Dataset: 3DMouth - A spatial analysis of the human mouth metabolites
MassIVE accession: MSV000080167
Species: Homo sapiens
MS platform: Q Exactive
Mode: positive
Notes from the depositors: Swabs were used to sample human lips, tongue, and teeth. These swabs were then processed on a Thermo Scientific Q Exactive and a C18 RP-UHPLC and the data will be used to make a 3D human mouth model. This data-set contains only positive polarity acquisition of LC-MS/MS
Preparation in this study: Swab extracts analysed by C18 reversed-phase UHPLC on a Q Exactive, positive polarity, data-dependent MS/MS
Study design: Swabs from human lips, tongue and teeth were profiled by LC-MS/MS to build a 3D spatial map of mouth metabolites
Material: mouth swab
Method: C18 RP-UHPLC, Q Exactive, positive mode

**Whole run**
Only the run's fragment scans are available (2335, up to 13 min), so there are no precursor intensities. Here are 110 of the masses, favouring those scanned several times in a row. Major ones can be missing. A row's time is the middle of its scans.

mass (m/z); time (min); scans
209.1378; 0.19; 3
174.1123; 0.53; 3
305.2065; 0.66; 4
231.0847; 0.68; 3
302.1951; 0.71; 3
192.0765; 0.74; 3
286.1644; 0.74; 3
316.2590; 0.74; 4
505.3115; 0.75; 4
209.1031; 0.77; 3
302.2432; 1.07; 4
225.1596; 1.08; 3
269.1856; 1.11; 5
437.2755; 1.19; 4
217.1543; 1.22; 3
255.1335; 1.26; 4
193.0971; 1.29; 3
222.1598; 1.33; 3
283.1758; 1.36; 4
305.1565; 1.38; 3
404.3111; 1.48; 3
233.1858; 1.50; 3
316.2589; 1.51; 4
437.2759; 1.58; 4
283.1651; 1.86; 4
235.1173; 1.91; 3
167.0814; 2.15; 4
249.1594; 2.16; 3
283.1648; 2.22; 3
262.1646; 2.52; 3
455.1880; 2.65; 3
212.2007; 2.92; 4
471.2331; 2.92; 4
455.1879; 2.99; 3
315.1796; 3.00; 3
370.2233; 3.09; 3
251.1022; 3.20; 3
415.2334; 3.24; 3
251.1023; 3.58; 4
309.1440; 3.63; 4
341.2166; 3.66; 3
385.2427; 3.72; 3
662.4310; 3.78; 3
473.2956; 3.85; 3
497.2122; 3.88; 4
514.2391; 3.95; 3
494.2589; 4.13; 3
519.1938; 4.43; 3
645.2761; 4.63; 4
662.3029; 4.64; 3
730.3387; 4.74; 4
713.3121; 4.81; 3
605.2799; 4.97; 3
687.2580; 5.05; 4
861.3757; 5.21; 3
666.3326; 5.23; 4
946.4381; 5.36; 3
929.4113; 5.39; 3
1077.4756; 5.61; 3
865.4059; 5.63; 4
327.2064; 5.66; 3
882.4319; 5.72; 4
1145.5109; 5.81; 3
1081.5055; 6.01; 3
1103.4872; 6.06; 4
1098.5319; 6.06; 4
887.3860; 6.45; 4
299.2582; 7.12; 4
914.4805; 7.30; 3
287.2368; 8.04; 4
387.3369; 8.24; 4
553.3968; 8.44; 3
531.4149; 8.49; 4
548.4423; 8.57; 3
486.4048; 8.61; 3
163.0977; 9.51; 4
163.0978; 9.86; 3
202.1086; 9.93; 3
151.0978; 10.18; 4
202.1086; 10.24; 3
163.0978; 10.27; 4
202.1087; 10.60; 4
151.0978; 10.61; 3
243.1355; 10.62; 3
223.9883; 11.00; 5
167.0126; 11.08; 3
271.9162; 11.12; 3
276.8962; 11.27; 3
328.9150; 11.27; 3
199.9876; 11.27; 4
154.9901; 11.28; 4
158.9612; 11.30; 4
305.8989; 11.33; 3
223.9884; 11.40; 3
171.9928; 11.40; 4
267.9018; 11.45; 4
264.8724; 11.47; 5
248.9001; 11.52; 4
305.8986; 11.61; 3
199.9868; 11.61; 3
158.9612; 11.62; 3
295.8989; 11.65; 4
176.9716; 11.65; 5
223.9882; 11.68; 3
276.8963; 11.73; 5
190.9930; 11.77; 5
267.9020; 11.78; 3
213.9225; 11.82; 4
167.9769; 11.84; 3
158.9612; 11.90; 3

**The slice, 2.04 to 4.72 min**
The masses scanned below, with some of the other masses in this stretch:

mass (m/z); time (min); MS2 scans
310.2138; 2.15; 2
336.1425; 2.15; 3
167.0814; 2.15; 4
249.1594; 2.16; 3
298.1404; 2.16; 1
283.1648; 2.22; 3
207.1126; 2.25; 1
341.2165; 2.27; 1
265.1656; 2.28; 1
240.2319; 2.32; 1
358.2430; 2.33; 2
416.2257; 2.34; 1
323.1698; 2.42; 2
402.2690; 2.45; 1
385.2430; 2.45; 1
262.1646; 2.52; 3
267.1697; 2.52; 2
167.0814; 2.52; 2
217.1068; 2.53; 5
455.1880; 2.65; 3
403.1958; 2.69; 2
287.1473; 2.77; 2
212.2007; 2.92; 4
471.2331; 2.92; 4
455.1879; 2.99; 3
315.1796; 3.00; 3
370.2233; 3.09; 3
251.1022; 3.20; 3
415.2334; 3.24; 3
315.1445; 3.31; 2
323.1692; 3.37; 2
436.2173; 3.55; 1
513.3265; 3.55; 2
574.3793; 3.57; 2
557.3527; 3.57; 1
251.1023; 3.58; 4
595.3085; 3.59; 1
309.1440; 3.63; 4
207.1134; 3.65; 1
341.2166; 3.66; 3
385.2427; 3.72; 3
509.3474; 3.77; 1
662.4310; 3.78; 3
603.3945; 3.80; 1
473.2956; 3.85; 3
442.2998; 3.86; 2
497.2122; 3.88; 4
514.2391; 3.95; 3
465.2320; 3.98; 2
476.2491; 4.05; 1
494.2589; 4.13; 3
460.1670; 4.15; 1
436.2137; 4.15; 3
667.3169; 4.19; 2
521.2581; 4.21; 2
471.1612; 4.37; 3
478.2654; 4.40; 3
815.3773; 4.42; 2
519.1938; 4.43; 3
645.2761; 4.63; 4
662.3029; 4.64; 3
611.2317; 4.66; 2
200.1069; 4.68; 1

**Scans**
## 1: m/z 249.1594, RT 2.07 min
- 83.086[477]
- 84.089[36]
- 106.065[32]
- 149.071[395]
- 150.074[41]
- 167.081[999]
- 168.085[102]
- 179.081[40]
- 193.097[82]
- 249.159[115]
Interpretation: Likely formula C14H20N2O2 ([M+H]+, ion C14H21N2O2+). Confidence 0.93. Class: Benzene and substituted derivatives.
Peaks:
- 249.159: C14H21N2O2+ precursor
- 193.097: C10H13N2O2+ (loss of C4H8)
- 167.081: C8H11N2O2+ (loss of C6H10)
- 149.071: C8H9N2O+
- 83.086: C6H11+

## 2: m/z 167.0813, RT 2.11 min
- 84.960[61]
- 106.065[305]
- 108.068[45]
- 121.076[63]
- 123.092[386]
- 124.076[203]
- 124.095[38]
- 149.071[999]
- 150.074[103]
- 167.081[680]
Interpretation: Composition C8H11N2O2+; not identified further. Confidence 1.00.
Peaks:
- 167.081: C8H11N2O2+ precursor
- 149.071: C8H9N2O+ (loss of H2O)
- 124.076: C7H10NO+ (loss of HNCO)
- 123.092: C7H11N2+ (loss of CO2)
- 121.076: C7H9N2+ (loss of CH2O2)
- 106.065: C7H8N+ (loss of CH3NO2)

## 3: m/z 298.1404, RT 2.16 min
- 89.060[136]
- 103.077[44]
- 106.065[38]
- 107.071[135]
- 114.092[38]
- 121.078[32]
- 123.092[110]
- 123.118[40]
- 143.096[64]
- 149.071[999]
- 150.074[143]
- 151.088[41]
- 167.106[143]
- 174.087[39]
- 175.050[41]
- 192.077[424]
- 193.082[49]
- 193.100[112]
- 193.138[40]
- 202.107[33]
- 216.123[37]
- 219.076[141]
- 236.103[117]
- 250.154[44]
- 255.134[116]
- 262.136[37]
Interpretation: Likely formula C13H19N3O5 ([M+H]+, ion C13H20N3O5+). Confidence 0.97. Class: Benzene and substituted derivatives.
Peaks:
- 255.134: C12H19N2O4+ (loss of HNCO)
- 236.103: C11H14N3O3+ (loss of C2H6O2)
- 219.076: C11H11N2O3+
- 192.077: C9H10N3O2+
- 167.106: C10H15O2+
- 149.071: C8H9N2O+
- 123.092: C7H11N2+
- 107.071: C4H11O3+
- 89.060: C4H9O2+

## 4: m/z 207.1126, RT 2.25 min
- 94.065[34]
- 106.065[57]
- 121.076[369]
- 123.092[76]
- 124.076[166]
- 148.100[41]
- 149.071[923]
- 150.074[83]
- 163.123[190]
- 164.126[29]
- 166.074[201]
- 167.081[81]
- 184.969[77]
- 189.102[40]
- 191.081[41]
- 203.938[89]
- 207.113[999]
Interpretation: Composition C11H15N2O2+; not identified further. Confidence 1.00. Class: Benzene and substituted derivatives.
Peaks:
- 207.113: C11H15N2O2+ precursor
- 191.081: C10H11N2O2+ (loss of CH4)
- 189.102: C11H13N2O+ (loss of H2O)
- 167.081: C8H11N2O2+ (loss of C3H4)
- 166.074: C8H10N2O2+•
- 163.123: C10H15N2+ (loss of CO2)
- 149.071: C8H9N2O+ (loss of C3H6O)
- 124.076: C7H10NO+ (loss of C4H5NO)
- 123.092: C7H11N2+ (loss of C4H4O2)
- 121.076: C7H9N2+ (loss of C4H6O2)
- 106.065: C7H8N+

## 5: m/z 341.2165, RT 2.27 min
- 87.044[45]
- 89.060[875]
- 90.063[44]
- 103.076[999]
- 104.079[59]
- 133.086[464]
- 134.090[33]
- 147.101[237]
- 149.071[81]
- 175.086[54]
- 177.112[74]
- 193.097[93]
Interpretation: Tentatively COCCOCCOCCOCCOCCOCCOCCO or a related isomer (C15H32O8, [M+H]+). Confidence 0.52. Class: Organooxygen compounds.
Candidates for C15H32O8 [M+H]+, with the chance of each:
- 40% COCCOCCOCCOCCOCCOCCOCCO
- 60% not listed
Peaks:
- 177.112: C8H17O4+
- 147.101: C7H15O3+
- 133.086: C6H13O3+
- 103.076: C5H11O2+
- 89.060: C4H9O2+
- 87.044: C4H7O2+

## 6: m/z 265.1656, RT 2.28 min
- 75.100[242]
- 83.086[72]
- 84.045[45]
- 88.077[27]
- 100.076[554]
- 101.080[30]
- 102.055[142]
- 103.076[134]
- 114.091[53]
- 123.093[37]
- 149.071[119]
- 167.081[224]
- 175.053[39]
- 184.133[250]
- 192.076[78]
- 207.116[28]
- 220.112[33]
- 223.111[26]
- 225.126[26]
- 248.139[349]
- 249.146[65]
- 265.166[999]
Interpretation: Composition C13H21N4O2+; not identified further. Confidence 0.92. Class: Benzene and substituted derivatives.
Peaks:
- 265.166: C13H21N4O2+ precursor
- 249.146: C13H19N3O2+•
- 248.139: C13H18N3O2+ (loss of NH3)
- 192.076: C9H10N3O2+ (loss of C4H11N)
- 184.133: C10H18NO2+ (loss of C3H3N3)
- 167.081: C8H11N2O2+ (loss of C5H10N2)
- 149.071: C8H9N2O+
- 114.091: C6H12NO+
- 103.076: C5H11O2+
- 102.055: C4H8NO2+
- 100.076: C5H10NO+
- 84.045: C4H6NO+
- 83.086: C6H11+

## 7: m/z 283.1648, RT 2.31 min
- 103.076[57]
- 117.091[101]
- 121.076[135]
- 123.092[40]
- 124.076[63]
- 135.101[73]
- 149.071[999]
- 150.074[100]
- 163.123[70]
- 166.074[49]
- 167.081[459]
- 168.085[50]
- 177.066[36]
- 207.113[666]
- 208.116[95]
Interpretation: Likely formula C14H22N2O4 ([M+H]+, ion C14H23N2O4+). Confidence 0.99. Class: Benzene and substituted derivatives.
Peaks:
- 207.113: C11H15N2O2+ (loss of C3H8O2)
- 167.081: C8H11N2O2+
- 163.123: C10H15N2+
- 149.071: C8H9N2O+
- 135.101: C6H15O3+
- 124.076: C7H10NO+
- 121.076: C7H9N2+
- 117.091: C6H13O2+
- 103.076: C5H11O2+

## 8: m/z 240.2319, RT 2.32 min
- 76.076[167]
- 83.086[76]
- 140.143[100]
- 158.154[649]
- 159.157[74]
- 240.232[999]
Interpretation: Composition C15H30NO+; not identified further. Confidence 1.00. Class: Organonitrogen compounds.
Peaks:
- 240.232: C15H30NO+ precursor
- 158.154: C9H20NO+ (loss of C6H10)
- 140.143: C9H18N+
- 83.086: C6H11+
- 76.076: C3H10NO+

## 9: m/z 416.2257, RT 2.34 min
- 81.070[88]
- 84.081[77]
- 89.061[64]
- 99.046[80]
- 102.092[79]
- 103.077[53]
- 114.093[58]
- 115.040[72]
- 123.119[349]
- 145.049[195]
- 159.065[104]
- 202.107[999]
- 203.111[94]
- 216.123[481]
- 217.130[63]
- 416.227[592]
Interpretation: Likely formula C20H33NO8 ([M+H]+, ion C20H34NO8+). Confidence 0.94.
Peaks:
- 416.227: C20H34NO8+ precursor
- 216.123: C10H18NO4+
- 202.107: C9H16NO4+
- 159.065: C7H11O4+
- 145.049: C6H9O4+
- 102.092: C5H12NO+
- 84.081: C5H10N+
- 81.070: C6H9+

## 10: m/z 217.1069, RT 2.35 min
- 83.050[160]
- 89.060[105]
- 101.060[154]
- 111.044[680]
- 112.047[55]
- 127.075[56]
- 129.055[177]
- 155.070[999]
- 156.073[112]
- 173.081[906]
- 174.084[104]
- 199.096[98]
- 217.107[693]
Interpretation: Composition C10H17O5+; not identified further. Confidence 0.99.
Peaks:
- 217.107: C10H17O5+ precursor
- 199.096: C10H15O4+ (loss of H2O)
- 173.081: C8H13O4+ (loss of C2H4O)
- 129.055: C6H9O3+ (loss of C4H8O2)
- 127.075: C7H11O2+ (loss of C3H6O3)
- 111.044: C6H7O2+
- 101.060: C5H9O2+
- 89.060: C4H9O2+
- 83.050: C5H7O+

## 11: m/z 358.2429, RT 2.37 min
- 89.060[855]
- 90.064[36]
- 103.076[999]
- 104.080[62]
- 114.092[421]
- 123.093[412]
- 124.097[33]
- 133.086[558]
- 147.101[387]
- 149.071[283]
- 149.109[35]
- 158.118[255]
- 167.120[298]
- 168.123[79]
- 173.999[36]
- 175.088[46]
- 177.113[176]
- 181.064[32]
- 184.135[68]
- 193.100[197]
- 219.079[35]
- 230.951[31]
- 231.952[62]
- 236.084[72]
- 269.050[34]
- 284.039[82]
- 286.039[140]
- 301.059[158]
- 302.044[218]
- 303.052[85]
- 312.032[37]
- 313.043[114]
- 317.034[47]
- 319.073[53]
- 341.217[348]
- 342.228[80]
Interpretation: Elutes with scan 5, and the two masses fit one molecule, C15H32O8, as [M+H]+ there and [M+NH4]+ here. The ion is then C15H36NO8+.
Peaks:
- 341.217: C15H33O8+ (loss of NH3)
- 177.113: C8H17O4+
- 158.118: C8H16NO2+
- 147.101: C7H15O3+
- 133.086: C6H13O3+
- 103.076: C5H11O2+
- 89.060: C4H9O2+

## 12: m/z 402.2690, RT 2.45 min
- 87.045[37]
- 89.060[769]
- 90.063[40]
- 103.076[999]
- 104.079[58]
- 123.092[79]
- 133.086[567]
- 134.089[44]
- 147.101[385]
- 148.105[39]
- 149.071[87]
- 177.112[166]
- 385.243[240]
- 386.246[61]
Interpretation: Likely COCCOCCOCCOCCOCCOCCOCCOCCO (C17H36O9, [M+NH4]+). Confidence 0.77. Class: Organooxygen compounds.
Candidates for C17H36O9 [M+NH4]+, with the chance of each:
- 77% COCCOCCOCCOCCOCCOCCOCCOCCO
- 23% not listed
Peaks:
- 385.243: C17H37O9+ (loss of NH3)
- 177.112: C8H17O4+
- 147.101: C7H15O3+ (*CCOCCOCCOC)
- 133.086: C6H13O3+
- 103.076: C5H11O2+ (*CCOCCOC)
- 89.060: C4H9O2+

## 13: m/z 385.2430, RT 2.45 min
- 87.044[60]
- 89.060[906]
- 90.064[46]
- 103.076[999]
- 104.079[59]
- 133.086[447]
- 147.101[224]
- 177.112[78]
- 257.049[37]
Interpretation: Comes out with scan 12, and the two masses fit one molecule, C17H36O9, as [M+NH4]+ there and [M+H]+ here. The ion is then C17H37O9+.
Peaks:
- 177.112: C8H17O4+
- 147.101: C7H15O3+
- 133.086: C6H13O3+
- 103.076: C5H11O2+
- 89.060: C4H9O2+
- 87.044: C4H7O2+

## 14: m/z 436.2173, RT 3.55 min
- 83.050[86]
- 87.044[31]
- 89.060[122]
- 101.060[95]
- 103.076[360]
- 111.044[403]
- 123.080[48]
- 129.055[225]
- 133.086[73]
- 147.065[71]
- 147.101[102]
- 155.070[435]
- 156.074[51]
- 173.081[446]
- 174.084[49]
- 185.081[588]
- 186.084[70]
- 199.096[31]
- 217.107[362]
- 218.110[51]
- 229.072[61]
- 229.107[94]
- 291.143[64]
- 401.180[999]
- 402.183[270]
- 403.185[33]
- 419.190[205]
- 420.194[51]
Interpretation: Likely formula C19H30O10 ([M+NH4]+, ion C19H34NO10+). Confidence 0.87.
Peaks:
- 419.190: C19H31O10+ (loss of NH3)
- 401.180: C19H29O9+ (loss of H2O + NH3)
- 291.143: C13H23O7+
- 229.107: C11H17O5+
- 229.072: C10H13O6+
- 217.107: C10H17O5+
- 185.081: C9H13O4+
- 173.081: C8H13O4+
- 147.101: C7H15O3+
- 147.065: C6H11O4+
- 133.086: C6H13O3+
- 129.055: C6H9O3+
- 123.080: C8H11O+
- 111.044: C6H7O2+
- 103.076: C5H11O2+
- 101.060: C5H9O2+
- 89.060: C4H9O2+
- 83.050: C5H7O+

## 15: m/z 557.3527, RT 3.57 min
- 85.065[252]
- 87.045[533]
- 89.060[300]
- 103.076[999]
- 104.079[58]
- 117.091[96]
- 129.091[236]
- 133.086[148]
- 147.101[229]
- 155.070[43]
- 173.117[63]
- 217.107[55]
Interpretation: [M+H]+ of C26H52O12; best candidate, uncertain: C=CCOCCOCCOCCOCCOCCOCCOCCOCCOCCOCCOCCOC. Confidence 0.61. Class: Organooxygen compounds.
Candidates for C26H52O12 [M+H]+, with the chance of each:
- 61% C=CCOCCOCCOCCOCCOCCOCCOCCOCCOCCOCCOCCOC
- 6% COCCOCCOCCOCCOCCOCCOCCOCCOCCOCCOC1CCCCO1
- 3% C=COCCCOCCOCCOCCOCCOCCOCCOCCOCCOCCOCCOC
- 30% not listed
Peaks:
- 217.107: C10H17O5+
- 173.117: C9H17O3+
- 147.101: C7H15O3+
- 133.086: C6H13O3+
- 129.091: C7H13O2+
- 117.091: C6H13O2+
- 103.076: C5H11O2+
- 89.060: C4H9O2+
- 87.045: C4H7O2+
- 85.065: C5H9O+

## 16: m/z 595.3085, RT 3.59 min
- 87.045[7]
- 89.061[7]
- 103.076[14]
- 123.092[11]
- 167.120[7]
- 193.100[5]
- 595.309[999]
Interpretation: Elutes with scan 15, and together they fit one molecule, C26H52O12, as [M+H]+ there and [M+K]+ here. That would make the ion C26H52KO12+.
Peaks:
- 595.309: C26H52KO12+ precursor
- 193.100: C10H18KO+
- 167.120: C9H20K+
- 103.076: C5H11O2+

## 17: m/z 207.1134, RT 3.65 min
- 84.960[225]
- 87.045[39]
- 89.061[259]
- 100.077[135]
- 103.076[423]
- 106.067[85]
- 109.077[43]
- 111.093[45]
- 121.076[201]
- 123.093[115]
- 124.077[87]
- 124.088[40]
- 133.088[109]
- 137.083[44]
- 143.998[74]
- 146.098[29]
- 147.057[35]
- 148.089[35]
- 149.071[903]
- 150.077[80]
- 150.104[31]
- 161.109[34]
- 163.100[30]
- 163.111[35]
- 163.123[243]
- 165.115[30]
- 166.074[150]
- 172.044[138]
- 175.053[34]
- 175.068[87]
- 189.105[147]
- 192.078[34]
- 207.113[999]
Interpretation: Likely formula C11H14N2O2 ([M+H]+, ion C11H15N2O2+). Confidence 0.78.
Peaks:
- 207.113: C11H15N2O2+ precursor
- 166.074: C8H10N2O2+•
- 163.123: C10H15N2+ (loss of CO2)
- 149.071: C8H9N2O+ (loss of C3H6O)
- 121.076: C7H9N2+ (loss of C4H6O2)
- 111.093: C6H11N2+ (loss of C5H4O2)
- 109.077: C6H9N2+ (loss of C5H6O2)
- 103.076: C5H11O2+
- 87.045: C4H7O2+

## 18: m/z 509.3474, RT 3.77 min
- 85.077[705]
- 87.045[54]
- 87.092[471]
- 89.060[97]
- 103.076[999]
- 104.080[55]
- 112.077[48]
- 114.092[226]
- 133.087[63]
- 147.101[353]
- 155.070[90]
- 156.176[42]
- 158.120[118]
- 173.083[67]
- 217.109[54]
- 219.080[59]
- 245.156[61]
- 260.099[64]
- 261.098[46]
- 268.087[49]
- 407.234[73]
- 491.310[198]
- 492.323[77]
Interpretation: Candidate ion formulas, none certain: C30H45N4O3+ 0.19. By mass alone: 89.060 C4H9O2+, 87.092 C4H11N2+, 85.077 C4H9N2+.

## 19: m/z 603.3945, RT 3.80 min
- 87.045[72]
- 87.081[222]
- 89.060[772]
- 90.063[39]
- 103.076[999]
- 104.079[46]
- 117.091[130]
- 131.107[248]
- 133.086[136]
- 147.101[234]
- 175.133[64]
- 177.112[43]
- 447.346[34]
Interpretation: Likely formula C28H58O13 ([M+H]+, ion C28H59O13+). Confidence 0.73. Class: Organooxygen compounds.
Candidates for C28H58O13 [M+H]+, with the chance of each:
- 31% CCCOCCOCCOCCOCCOCCOCCOCCOCCOCCOCCOCCOCCOC
- 28% COCCOCCOCCOCCOCCOCCOCCOCCOCCOCCOCCOCCOC(C)C
- 41% not listed
Peaks:
- 177.112: C8H17O4+
- 175.133: C9H19O3+
- 147.101: C7H15O3+
- 133.086: C6H13O3+
- 131.107: C7H15O2+
- 117.091: C6H13O2+
- 103.076: C5H11O2+
- 89.060: C4H9O2+
- 87.081: C5H11O+
- 87.045: C4H7O2+

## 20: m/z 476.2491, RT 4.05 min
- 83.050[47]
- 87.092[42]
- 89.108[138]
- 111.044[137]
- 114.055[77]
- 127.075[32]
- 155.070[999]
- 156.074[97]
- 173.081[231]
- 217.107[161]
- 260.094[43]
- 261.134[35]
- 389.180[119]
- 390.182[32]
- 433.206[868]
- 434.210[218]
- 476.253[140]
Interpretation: Composition C22H38NO10+; not identified further. This ion alone may not settle the call. Confidence 0.93.
Peaks:
- 476.253: C22H38NO10+ precursor
- 433.206: C20H33O10+ (loss of C2H5N)
- 389.180: C18H29O9+ (loss of C4H9NO)
- 217.107: C10H17O5+
- 173.081: C8H13O4+
- 114.055: C5H8NO2+
- 111.044: C6H7O2+
- 83.050: C5H7O+

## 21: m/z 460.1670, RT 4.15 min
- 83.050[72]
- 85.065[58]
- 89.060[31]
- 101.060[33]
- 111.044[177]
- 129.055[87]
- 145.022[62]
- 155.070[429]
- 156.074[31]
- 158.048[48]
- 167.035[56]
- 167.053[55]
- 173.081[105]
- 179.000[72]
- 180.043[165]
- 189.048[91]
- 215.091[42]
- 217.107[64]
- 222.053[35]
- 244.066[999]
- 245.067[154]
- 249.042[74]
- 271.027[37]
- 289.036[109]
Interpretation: By mass alone: 85.065 C5H9O+, 83.050 C5H7O+.

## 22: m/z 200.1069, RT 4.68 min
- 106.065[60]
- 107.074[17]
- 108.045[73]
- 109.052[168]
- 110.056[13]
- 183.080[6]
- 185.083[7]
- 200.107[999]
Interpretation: Likely formula C13H13NO ([M+H]+, ion C13H14NO+). Confidence 1.00. Class: Benzene and substituted derivatives.
Peaks:
- 200.107: C13H14NO+ precursor
- 109.052: C6H7NO+•
- 108.045: C6H6NO+ (loss of C7H8)
- 107.074: C7H9N+•
- 106.065: C7H8N+ (loss of C6H6O)

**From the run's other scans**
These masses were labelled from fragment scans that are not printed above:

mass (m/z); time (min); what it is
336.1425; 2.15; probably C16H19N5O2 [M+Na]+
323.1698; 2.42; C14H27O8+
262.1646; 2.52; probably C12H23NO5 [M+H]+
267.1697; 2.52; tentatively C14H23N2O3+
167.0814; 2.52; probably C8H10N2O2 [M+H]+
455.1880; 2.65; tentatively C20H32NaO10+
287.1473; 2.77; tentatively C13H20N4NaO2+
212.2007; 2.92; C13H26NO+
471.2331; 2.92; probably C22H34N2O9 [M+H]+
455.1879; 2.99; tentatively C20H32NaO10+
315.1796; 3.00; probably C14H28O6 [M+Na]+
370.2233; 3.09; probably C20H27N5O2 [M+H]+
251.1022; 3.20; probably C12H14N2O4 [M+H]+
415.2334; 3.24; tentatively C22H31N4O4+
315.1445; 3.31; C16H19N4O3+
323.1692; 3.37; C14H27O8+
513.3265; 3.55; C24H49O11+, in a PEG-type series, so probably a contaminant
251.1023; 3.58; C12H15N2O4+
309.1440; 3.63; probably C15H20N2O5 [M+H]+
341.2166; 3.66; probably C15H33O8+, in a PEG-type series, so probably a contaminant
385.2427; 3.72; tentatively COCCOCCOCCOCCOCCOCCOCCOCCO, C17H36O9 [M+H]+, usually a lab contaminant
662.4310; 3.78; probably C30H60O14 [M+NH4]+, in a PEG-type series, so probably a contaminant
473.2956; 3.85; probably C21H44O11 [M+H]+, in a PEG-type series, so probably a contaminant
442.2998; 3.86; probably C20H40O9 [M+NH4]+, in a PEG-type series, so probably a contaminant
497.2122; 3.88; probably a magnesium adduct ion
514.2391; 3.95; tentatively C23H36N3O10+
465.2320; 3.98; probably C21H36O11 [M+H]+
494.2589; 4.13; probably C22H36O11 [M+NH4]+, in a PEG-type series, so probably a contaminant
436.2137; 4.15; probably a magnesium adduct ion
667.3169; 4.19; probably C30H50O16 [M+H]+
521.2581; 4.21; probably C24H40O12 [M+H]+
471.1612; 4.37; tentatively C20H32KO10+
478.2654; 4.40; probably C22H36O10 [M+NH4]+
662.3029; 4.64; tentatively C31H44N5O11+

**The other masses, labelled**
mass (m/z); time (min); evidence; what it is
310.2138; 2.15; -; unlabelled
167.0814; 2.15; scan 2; C8H11N2O2+
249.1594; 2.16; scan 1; probably C14H20N2O2 [M+H]+
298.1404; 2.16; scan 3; probably C13H19N3O5 [M+H]+
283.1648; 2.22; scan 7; probably C14H22N2O4 [M+H]+
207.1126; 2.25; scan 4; C11H15N2O2+
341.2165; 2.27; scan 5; tentatively COCCOCCOCCOCCOCCOCCOCCO or an isomer, C15H32O8 [M+H]+, usually a lab contaminant
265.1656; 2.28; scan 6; C13H21N4O2+
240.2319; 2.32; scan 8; C15H30NO+
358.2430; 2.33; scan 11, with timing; probably [M+NH4]+ of the molecule that gives 341.2165 (tentatively COCCOCCOCCOCCOCCOCCOCCO or an isomer), usually a lab contaminant
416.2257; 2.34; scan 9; probably C20H33NO8 [M+H]+
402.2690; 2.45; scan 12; likely COCCOCCOCCOCCOCCOCCOCCOCCO, C17H36O9 [M+NH4]+, usually a lab contaminant
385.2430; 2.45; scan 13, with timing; probably [M+H]+ of the molecule that gives 402.2690 (likely COCCOCCOCCOCCOCCOCCOCCOCCO), usually a lab contaminant
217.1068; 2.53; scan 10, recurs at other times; C10H17O5+ (perhaps background, or a peak's tail)
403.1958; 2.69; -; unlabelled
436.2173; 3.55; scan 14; probably C19H30O10 [M+NH4]+
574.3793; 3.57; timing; probably [M+NH4]+ of the molecule that gives 557.3527 (tentatively C=CCOCCOCCOCCOCCOCCOCCOCCOCCOCCOCCOCCOC), usually a lab contaminant
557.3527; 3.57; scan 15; tentatively C=CCOCCOCCOCCOCCOCCOCCOCCOCCOCCOCCOCCOC, C26H52O12 [M+H]+, usually a lab contaminant
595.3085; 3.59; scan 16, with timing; probably [M+K]+ of the molecule that gives 557.3527 (tentatively C=CCOCCOCCOCCOCCOCCOCCOCCOCCOCCOCCOCCOC), usually a lab contaminant
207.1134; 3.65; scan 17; probably C11H14N2O2 [M+H]+
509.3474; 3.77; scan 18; unlabelled
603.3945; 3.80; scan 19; probably C28H58O13 [M+H]+
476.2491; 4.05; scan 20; probably C22H38NO10+
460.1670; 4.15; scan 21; unlabelled
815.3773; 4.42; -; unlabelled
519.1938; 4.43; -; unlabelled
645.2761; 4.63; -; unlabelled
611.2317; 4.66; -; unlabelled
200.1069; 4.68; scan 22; probably C13H13NO [M+H]+

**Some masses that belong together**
- At 2.27 min, 2 masses probably come from one molecule, tentatively COCCOCCOCCOCCOCCOCCOCCO or an isomer (C15H32O8), usually a lab contaminant: 341.2165 [M+H]+ and 358.2430 [M+NH4]+.
- At 2.45 min, 2 masses probably come from one molecule, likely COCCOCCOCCOCCOCCOCCOCCOCCO (C17H36O9), usually a lab contaminant: 402.2690 [M+NH4]+ and 385.2430 [M+H]+.
- At 3.57 min, 3 masses probably come from one molecule, tentatively C=CCOCCOCCOCCOCCOCCOCCOCCOCCOCCOCCOCCOC (C26H52O12), usually a lab contaminant: 557.3527 [M+H]+, 574.3793 [M+NH4]+ and 595.3085 [M+K]+.